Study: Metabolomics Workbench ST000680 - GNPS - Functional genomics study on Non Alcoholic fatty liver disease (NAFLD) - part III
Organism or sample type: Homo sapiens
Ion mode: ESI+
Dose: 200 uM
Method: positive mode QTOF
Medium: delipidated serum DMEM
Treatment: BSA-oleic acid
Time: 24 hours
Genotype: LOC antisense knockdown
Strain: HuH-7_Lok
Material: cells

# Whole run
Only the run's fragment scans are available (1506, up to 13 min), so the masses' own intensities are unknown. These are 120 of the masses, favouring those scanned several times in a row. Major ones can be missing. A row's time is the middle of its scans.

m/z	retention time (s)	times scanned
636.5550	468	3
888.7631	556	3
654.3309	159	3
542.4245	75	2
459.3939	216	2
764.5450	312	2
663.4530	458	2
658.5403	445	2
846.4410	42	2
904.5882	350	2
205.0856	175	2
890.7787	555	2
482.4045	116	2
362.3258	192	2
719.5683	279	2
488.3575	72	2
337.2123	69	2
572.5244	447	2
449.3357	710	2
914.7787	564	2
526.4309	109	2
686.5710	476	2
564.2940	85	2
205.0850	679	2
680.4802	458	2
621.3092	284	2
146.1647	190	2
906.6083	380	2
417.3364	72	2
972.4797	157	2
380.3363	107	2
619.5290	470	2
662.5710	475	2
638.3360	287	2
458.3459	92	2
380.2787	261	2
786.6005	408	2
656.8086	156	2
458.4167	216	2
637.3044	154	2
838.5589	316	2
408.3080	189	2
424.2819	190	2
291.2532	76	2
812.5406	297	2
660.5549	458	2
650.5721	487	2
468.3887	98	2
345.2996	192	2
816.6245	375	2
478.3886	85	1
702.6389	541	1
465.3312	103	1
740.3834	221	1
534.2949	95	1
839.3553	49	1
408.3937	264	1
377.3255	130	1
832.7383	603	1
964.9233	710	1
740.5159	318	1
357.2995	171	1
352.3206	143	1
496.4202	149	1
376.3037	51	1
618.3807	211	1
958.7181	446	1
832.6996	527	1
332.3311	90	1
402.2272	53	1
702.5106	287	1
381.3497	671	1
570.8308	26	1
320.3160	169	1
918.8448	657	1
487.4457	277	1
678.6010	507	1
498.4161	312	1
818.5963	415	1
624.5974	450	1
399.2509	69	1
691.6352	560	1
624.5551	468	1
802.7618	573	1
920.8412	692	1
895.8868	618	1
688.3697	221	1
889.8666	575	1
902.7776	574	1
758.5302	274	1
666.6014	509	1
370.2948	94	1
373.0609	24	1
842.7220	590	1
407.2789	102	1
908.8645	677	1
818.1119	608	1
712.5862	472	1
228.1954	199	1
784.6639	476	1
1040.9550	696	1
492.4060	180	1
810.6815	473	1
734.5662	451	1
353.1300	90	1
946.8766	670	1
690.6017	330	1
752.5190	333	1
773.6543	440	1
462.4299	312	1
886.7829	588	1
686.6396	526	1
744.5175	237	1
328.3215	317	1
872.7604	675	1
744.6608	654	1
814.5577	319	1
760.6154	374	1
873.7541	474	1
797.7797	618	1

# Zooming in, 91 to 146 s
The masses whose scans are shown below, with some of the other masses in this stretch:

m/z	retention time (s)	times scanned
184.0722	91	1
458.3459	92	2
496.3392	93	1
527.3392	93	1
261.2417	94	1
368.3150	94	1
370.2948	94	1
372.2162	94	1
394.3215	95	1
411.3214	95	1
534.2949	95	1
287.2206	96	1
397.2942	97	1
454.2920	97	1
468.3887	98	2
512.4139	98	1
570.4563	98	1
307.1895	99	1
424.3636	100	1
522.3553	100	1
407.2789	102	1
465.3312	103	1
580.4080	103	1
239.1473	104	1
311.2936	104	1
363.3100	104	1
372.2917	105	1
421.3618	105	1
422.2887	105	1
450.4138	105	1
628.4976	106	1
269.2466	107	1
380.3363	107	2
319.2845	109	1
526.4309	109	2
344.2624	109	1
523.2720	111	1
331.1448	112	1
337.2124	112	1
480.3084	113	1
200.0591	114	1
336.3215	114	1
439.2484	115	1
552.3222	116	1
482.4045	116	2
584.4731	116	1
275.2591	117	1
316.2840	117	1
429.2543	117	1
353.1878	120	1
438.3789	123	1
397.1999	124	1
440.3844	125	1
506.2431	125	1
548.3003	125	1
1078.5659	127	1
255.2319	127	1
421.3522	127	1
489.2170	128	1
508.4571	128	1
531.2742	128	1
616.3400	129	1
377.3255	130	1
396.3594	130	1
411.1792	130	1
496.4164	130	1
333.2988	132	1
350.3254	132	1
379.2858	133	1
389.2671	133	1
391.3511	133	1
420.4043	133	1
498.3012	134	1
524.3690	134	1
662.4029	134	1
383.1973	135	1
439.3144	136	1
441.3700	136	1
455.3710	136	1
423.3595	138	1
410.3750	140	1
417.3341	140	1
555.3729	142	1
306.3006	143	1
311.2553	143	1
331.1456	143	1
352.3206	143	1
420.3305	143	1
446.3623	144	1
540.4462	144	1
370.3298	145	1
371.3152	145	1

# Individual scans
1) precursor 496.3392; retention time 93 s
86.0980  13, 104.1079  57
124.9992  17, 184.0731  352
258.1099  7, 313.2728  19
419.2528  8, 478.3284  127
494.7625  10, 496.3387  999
Fragments are those of a lysophosphatidylcholine. Mass fits LPC 16:0, C24H50NO7P, as [M+H]+. Branching and the place of the chain on the backbone are not determined.
Peaks:
  124.9992 = C2H6O4P+
  184.0731 = C5H15NO4P+
  313.2728 = C19H37O3+
  478.3284 = C24H49NO6P+ (H2O lost)
  496.3387 = C24H51NO7P+ precursor

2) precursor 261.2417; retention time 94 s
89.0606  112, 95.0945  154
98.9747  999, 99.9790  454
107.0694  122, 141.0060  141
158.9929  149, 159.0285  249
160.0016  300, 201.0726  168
By mass alone: 107.0694 C4H11O3+, 89.0606 C4H9O2+.

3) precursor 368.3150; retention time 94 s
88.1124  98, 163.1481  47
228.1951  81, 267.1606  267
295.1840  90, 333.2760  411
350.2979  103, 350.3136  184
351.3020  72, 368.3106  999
By mass alone: 163.1481 C12H19+, 88.1124 C5H14N+.

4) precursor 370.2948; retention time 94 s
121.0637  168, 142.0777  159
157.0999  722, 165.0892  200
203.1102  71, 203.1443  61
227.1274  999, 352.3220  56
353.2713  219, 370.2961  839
C21H40NO4+; most likely C21H36O4 as [M+NH4]+. No structure assigned. This scan alone may not settle the call. (p = 0.78).
Peaks:
  121.0637 = C8H9O+
  142.0777 = C11H10+•
  157.0999 = C12H13+
  227.1274 = C12H19O4+
  370.2961 = C21H40NO4+ precursor
Possible structures for C21H36O4 [M+NH4]+ (probability):
  CCCCCCC(C)(C)c1ccc(OCCOCCOCCO)cc1 (31%)
  none of these (69%)

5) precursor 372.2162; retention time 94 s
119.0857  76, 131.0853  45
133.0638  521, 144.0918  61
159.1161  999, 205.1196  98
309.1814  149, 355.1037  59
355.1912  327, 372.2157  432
C22H30NO4+; most likely C22H26O4 as [M+NH4]+. No structure assigned. (p = 0.94).
Peaks:
  119.0857 = C9H11+
  131.0853 = C10H11+
  133.0638 = C9H9O+
  159.1161 = C12H15+
  355.1912 = C22H27O4+ (NH3 lost)
  372.2157 = C22H30NO4+ precursor

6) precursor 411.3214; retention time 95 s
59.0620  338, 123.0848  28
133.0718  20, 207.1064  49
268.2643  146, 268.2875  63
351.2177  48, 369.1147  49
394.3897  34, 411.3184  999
Tentative composition C23H43N2O4+. This ion alone may not settle the call.

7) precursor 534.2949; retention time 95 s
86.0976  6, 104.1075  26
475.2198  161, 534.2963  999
Elutes with scan 1, and together they fit one molecule, C24H50NO7P, as [M+H]+ there and [M+K]+ here. The ion is then C24H50KNO7P+.
Peaks:
  104.1075 = C5H14NO+
  475.2198 = C21H41KO7P+ (C3H9N lost)
  534.2963 = C24H50KNO7P+ precursor

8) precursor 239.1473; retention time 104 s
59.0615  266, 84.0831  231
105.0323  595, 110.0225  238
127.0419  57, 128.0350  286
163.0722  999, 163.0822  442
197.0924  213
Tentative composition C10H23O6+. May be an in-source fragment.

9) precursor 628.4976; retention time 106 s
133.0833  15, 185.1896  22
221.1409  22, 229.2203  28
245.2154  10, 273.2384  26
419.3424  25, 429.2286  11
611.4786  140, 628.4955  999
Tentative composition C32H70NO10+. This spectrum alone may not be enough to confirm it.

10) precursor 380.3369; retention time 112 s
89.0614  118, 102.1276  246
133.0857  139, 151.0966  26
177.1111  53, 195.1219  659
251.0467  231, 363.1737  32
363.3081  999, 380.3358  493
Ion formula C20H46NO5+; adduct and structure open. (p = 0.99).
Peaks:
  195.1219 = C8H19O5+
  363.3081 = C20H43O5+ (NH3 lost)
  380.3358 = C20H46NO5+ precursor

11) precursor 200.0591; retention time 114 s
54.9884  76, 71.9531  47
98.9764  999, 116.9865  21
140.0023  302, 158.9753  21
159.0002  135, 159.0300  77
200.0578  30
Likely calcium adduct ion: CaC7H14NO3+. (p = 0.58)

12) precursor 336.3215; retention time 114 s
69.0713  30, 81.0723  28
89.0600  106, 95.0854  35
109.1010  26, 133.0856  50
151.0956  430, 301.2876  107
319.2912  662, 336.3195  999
By mass alone: 95.0854 C7H11+, 89.0600 C4H9O2+. Commonly read as 89.0600 (polyethylene glycol unit), though other structures fit.

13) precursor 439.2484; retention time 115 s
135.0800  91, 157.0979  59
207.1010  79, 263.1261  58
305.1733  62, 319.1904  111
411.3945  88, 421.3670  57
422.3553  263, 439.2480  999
Unknown.

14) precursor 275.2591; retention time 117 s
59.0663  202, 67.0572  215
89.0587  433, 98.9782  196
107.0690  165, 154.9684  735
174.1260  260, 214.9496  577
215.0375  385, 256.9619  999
No annotation.

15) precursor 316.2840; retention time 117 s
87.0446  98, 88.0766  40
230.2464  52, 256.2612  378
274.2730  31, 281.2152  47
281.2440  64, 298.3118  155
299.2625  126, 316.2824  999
Tentative composition C18H38NO3+. This ion alone may not settle the call.

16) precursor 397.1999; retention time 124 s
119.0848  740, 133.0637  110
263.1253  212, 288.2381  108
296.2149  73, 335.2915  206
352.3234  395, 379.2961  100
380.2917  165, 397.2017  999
Tentative composition C24H29O5+. This scan alone may not settle the call.

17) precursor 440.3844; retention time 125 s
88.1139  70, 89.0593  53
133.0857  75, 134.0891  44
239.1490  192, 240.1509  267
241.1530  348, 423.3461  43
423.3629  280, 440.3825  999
Tentative composition C23H52NO6+. The selected precursor is its M+2 isotope peak.

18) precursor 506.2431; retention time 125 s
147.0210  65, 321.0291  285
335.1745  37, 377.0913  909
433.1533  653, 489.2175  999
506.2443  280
C23H42NO7P2+; most likely C23H38O7P2 as [M+NH4]+. No structure assigned. (p = 0.81).
Peaks:
  147.0210 = C5H8O3P+
  321.0291 = C11H15O7P2+
  377.0913 = C15H23O7P2+
  433.1533 = C19H31O7P2+ (C4H11N lost)
  489.2175 = C23H39O7P2+ (NH3 lost)
  506.2443 = C23H42NO7P2+ precursor
Possible structures for C23H38O7P2 [M+NH4]+ (probability):
  CC(C)(C)c1cc(C(C)(C)C)c(OP2OCC3(CO2)COP(=O)(O)OC3)c(C(C)(C)C)c1 (in silico) (18%)
  none of these (82%)

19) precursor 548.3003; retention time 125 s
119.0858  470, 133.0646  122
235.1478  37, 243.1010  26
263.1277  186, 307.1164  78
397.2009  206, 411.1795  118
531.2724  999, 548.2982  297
C33H42NO6+; most likely C33H38O6 as [M+NH4]+. No structure assigned. (p = 0.90).
Peaks:
  119.0858 = C9H11+
  133.0646 = C9H9O+
  263.1277 = C15H19O4+
  307.1164 = C16H19O6+
  397.2009 = C24H29O5+
  411.1795 = C24H27O6+
  531.2724 = C33H39O6+ (NH3 lost)
  548.2982 = C33H42NO6+ precursor

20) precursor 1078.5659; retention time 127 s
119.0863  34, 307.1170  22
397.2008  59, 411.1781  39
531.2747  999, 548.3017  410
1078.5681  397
Elutes with scan 19, and together they fit one molecule, C33H38O6, as [M+NH4]+ there and [2M+NH4]+ here. So this ion is probably C66H80NO12+.

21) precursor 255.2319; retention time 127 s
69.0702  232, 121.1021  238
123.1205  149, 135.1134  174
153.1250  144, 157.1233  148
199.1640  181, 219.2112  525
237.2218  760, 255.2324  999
C16H31O2+; most likely C16H30O2 as [M+H]+. No structure assigned. (p = 0.71). Likely class: Lactones.
Peaks:
  69.0702 = C5H9+
  219.2112 = C16H27+ (2 H2O lost)
  237.2218 = C16H29O+ (H2O lost)
  255.2324 = C16H31O2+ precursor

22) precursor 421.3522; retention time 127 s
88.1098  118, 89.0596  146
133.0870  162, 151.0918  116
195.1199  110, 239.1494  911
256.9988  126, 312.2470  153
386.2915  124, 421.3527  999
Ion formula C23H49O6+; adduct and structure open. This ion alone may not settle the call.

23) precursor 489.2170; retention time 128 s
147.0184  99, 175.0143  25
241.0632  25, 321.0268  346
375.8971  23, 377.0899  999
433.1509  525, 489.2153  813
Comes out with scan 18, and the two masses fit one molecule, C23H38O7P2, as [M+NH4]+ there and [M+H]+ here. The ion is then C23H39O7P2+.
Peaks:
  321.0268 = C11H15O7P2+
  377.0899 = C15H23O7P2+
  433.1509 = C19H31O7P2+ (C4H8 lost)
  489.2153 = C23H39O7P2+ precursor

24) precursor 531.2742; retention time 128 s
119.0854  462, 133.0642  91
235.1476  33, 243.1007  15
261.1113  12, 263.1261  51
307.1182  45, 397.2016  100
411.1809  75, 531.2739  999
Comes out with scan 19, and together they fit one molecule, C33H38O6, as [M+NH4]+ there and [M+H]+ here. That would make the ion C33H39O6+.
Peaks:
  119.0854 = C9H11+
  133.0642 = C9H9O+
  235.1476 = C18H19+
  263.1261 = C15H19O4+
  307.1182 = C16H19O6+
  397.2016 = C24H29O5+
  411.1809 = C24H27O6+
  531.2739 = C33H39O6+ precursor

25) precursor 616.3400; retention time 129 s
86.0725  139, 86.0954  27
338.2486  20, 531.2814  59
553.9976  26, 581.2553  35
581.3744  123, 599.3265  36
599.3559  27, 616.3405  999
By mass alone: 86.0954 C5H12N+. Commonly read as 86.0954 (leucine or isoleucine immonium), though other structures fit.

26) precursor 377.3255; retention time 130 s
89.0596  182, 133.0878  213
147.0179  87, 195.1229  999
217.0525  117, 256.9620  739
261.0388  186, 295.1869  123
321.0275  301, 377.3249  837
C21H45O5+; most likely C21H44O5 as [M+H]+. No structure assigned.

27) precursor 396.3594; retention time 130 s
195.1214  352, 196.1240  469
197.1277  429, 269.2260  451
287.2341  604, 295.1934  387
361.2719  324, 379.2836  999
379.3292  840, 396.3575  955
Unassigned.

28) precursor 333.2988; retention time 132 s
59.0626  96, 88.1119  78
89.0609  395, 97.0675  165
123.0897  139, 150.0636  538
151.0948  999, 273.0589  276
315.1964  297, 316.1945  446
Ion formula C19H41O4+; adduct and structure open. This scan alone may not settle the call.

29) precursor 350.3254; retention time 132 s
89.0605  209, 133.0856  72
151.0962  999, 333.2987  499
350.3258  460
Tentatively 2-[2-(2-tridecoxyethoxy)ethoxy]ethanol, CCCCCCCCCCCCCOCCOCCOCCO or a related isomer (C19H40O4, [M+NH4]+). (p = 0.51). Likely class: Organooxygen compounds.
Peaks:
  151.0962 = C6H15O4+
  333.2987 = C19H41O4+ (NH3 lost)
  350.3258 = C19H44NO4+ precursor

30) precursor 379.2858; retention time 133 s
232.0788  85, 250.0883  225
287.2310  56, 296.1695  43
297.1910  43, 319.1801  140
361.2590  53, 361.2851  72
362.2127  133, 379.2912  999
Unknown.

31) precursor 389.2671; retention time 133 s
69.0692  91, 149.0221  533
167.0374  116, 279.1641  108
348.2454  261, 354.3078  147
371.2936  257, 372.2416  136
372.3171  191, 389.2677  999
Ion formula C24H37O4+; adduct and structure open. This scan alone may not settle the call.

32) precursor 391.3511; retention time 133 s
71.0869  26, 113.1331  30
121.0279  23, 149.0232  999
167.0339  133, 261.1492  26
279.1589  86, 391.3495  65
Tentative composition C21H47N2O4+. This ion alone may not settle the call.

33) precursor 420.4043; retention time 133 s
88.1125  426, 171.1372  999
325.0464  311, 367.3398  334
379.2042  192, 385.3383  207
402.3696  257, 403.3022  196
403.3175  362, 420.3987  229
By mass alone: 88.1125 C5H14N+.

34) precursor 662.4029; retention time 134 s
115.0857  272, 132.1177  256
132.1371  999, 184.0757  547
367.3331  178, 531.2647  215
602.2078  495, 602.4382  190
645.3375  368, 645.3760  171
Neutral losses: NH3 to 645.3760. By mass alone: 132.1371 C7H18NO+, 115.0857 C5H11N2O+.

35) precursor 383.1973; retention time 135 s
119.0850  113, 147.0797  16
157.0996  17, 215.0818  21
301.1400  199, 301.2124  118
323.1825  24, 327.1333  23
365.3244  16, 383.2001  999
Neutral losses: C4H8 to 327.1333. By mass alone: 119.0850 C9H11+.

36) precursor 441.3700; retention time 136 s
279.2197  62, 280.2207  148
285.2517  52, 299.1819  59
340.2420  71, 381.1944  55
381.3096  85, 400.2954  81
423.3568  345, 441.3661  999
No confident match or formula.

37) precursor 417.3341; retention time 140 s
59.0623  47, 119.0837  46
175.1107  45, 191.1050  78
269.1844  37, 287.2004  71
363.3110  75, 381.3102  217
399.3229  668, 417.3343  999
C27H45O3+; most likely C27H44O3 as [M+H]+. No structure assigned. This scan alone may not settle the call. (p = 0.72).
Peaks:
  175.1107 = C12H15O+
  287.2004 = C19H27O2+
  399.3229 = C27H43O2+ (H2O lost)
  417.3343 = C27H45O3+ precursor
Possible structures for C27H44O3 [M+H]+ (probability):
  7-keto-25-hydroxycholesterol, CC(CCCC(C)(C)O)C1CCC2C3C(=O)C=C4CC(O)CCC4(C)C3CCC12C (16%)
  DHCEO, CC(C)CCCC(C)C1CCC2C3=CC(=O)C4(O)CC(O)CCC4(C)C3CCC21C (6%)
  2,22,25-trideoxyecdysone, CC(C)CCCC(C)C1CCC2(O)C3=CC(=O)C4CC(O)CCC4(C)C3CCC12C (3%)
  (5alpha)-3-oxocholestan-26-oic acid, CC(CCCC(C)C1CCC2C3CCC4CC(=O)CCC4(C)C3CCC12C)C(=O)O (3%)
  Viperidone, CC(C)CCCC(C)C1CCC2C3=CC(=O)C4CC(O)CCC4(C)C3(O)CCC21C (3%)
  none of these (69%)

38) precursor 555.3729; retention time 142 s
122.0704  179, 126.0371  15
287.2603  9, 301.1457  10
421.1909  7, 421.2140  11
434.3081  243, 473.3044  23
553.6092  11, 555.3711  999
Tentative composition C32H51N4O2S+. (p = 0.68). Likely class: Diazines.
Peaks:
  122.0704 = C6H8N3+
  126.0371 = C6H8NS+
  434.3081 = C26H44NO2S+
  555.3711 = C32H51N4O2S+ precursor
Possible structures for C32H51N4O2S [M]+ (probability):
  CCCCCC=CCC=CCCCCCCCCCC(=O)OCCc1sc[n+](Cc2cnc(C)nc2N)c1C (in silico) (11%)
  CCCCCC=CCC=CCCCCCCCCCC(=O)Nc1nc(C)ncc1C[n+]1csc(CCO)c1C (in silico) (4%)
  none of these (85%)

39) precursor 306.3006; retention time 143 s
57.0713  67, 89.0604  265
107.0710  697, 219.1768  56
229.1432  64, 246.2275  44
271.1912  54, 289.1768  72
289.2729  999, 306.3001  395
Neutral losses: NH3 to 289.2729. By mass alone: 107.0710 C4H11O3+, 89.0604 C4H9O2+. Commonly read as 89.0604 (polyethylene glycol unit), though other structures fit.

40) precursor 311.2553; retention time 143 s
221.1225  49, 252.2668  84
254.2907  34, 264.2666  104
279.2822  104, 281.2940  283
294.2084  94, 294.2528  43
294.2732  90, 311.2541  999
Ion formula C17H36NaO3+; adduct and structure open. This ion alone may not settle the call.

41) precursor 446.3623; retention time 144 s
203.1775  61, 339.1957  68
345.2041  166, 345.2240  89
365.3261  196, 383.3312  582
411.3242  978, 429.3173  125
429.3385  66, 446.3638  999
Tentative composition C28H48NO3+. This scan alone may not settle the call. (p = 0.69).
Peaks:
  383.3312 = C27H43O+ (CH5NO2 lost)
  411.3242 = C28H43O2+ (H2O + NH3 lost)
  446.3638 = C28H48NO3+ precursor

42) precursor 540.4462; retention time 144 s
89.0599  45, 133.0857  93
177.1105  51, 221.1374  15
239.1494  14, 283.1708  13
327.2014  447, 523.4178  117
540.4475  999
C28H62NO8+; most likely C28H58O8 as [M+NH4]+. No structure assigned. (p = 0.87).
Peaks:
  327.2014 = C14H31O8+
  523.4178 = C28H59O8+ (NH3 lost)
  540.4475 = C28H62NO8+ precursor
Possible structures for C28H58O8 [M+NH4]+ (probability):
  CCCCCCCCCCCCCCOCCOCCOCCOCCOCCOCCOCCO (26%)
  CCCCCCCCCCCCC(C)OCCOCCOCCOCCOCCOCCOCCO (in silico) (6%)
  none of these (68%)

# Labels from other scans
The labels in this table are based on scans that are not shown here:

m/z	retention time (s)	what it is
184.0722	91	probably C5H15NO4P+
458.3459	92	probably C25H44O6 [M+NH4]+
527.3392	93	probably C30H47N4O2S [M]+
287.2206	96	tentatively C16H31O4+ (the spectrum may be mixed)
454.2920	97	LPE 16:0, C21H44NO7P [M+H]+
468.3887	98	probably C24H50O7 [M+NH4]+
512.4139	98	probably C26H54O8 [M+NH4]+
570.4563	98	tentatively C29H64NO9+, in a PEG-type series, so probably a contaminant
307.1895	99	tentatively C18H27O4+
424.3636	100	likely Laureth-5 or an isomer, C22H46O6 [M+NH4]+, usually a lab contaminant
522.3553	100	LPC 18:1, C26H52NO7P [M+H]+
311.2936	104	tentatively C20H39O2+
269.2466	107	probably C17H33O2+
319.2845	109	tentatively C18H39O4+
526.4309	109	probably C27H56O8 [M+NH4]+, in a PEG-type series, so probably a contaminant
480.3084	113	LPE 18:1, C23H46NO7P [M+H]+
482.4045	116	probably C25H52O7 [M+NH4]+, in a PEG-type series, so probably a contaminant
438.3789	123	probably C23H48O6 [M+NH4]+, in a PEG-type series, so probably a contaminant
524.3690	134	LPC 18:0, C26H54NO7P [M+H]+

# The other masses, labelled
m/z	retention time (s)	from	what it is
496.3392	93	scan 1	LPC 16:0, C24H50NO7P [M+H]+
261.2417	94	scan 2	unlabelled
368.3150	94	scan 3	unlabelled
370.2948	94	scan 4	probably C21H36O4 [M+NH4]+
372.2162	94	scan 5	probably C22H26O4 [M+NH4]+
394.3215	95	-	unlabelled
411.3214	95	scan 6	tentatively C23H43N2O4+
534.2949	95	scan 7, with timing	probably [M+K]+ of the molecule that gives 496.3392 (LPC 16:0)
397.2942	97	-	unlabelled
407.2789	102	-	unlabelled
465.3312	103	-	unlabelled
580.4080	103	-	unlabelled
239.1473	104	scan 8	tentatively C10H23O6+
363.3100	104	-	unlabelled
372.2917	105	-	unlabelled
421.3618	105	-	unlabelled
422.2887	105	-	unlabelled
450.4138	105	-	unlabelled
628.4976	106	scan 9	tentatively C32H70NO10+
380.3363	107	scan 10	C20H46NO5+
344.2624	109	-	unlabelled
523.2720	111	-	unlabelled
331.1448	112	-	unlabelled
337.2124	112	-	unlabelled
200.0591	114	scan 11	probably a calcium adduct ion
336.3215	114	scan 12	unlabelled
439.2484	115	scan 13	unlabelled
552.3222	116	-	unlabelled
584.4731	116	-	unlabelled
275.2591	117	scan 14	unlabelled
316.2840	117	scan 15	tentatively C18H38NO3+
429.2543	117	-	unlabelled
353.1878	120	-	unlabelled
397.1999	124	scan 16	tentatively C24H29O5+
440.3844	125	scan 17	perhaps an isotope peak of C23H52NO6+
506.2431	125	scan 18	probably C23H38O7P2 [M+NH4]+
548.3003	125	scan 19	probably C33H38O6 [M+NH4]+
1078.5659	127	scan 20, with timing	probably [2M+NH4]+ of the molecule that gives 548.3003 (C33H38O6)
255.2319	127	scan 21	probably C16H30O2 [M+H]+
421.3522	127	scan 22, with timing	probably [M+H]+ of the molecule that gives 438.3789 (C23H48O6), in a PEG-type series, so probably a contaminant
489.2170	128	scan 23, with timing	probably [M+H]+ of the molecule that gives 506.2431 (C23H38O7P2)
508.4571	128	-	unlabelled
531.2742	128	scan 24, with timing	probably [M+H]+ of the molecule that gives 548.3003 (C33H38O6)
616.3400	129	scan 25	unlabelled
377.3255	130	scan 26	probably C21H44O5 [M+H]+
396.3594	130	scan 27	unlabelled
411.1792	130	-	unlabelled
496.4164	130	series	probably a PEG-type polymer or detergent, one of a series with steps of C2H4O
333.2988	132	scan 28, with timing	probably [M+H]+ of the molecule that gives 350.3254 (tentatively 2-[2-(2-tridecoxyethoxy)ethoxy]ethanol or an isomer), usually a lab contaminant
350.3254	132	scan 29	tentatively 2-[2-(2-tridecoxyethoxy)ethoxy]ethanol or an isomer, C19H40O4 [M+NH4]+, usually a lab contaminant
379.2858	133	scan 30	unlabelled
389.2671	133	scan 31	probably C24H37O4+
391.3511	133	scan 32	tentatively C21H47N2O4+
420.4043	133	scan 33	unlabelled
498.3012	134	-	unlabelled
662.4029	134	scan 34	unlabelled
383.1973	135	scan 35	unlabelled
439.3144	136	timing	probably [M+Na]+ of the molecule that gives 417.3341 (C27H44O3)
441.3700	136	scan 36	unlabelled
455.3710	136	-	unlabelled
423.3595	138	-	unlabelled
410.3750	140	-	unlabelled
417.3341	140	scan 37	probably C27H44O3 [M+H]+
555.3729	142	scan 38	tentatively C32H51N4O2S+
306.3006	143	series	probably a PEG-type polymer or detergent, one of a series with steps of C2H4O
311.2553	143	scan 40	probably C17H36NaO3+
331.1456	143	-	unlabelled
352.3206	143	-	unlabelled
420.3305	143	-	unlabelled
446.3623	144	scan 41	tentatively C28H48NO3+
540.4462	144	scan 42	probably C28H58O8 [M+NH4]+, in a PEG-type series, so probably a contaminant
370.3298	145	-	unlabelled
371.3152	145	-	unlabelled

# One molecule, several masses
- At 93 s, 2 masses probably come from one molecule, LPC 16:0 (C24H50NO7P): 496.3392 [M+H]+ and 534.2949 [M+K]+.
- At 123 s, 2 masses probably come from one molecule, C23H48O6, in a PEG-type series, so probably a contaminant: 438.3789 [M+NH4]+ and 421.3522 [M+H]+.
- At 125 s, 2 masses probably come from one molecule, C23H38O7P2: 506.2431 [M+NH4]+ and 489.2170 [M+H]+.
- At 125 s, 3 masses probably come from one molecule, C33H38O6: 548.3003 [M+NH4]+, 531.2742 [M+H]+ and 1078.5659 [2M+NH4]+.
- At 132 s, 2 masses probably come from one molecule, tentatively 2-[2-(2-tridecoxyethoxy)ethoxy]ethanol or an isomer (C19H40O4), usually a lab contaminant: 350.3254 [M+NH4]+ and 333.2988 [M+H]+.
- At 140 s, 2 masses probably come from one molecule, C27H44O3: 417.3341 [M+H]+ and 439.3144 [M+Na]+.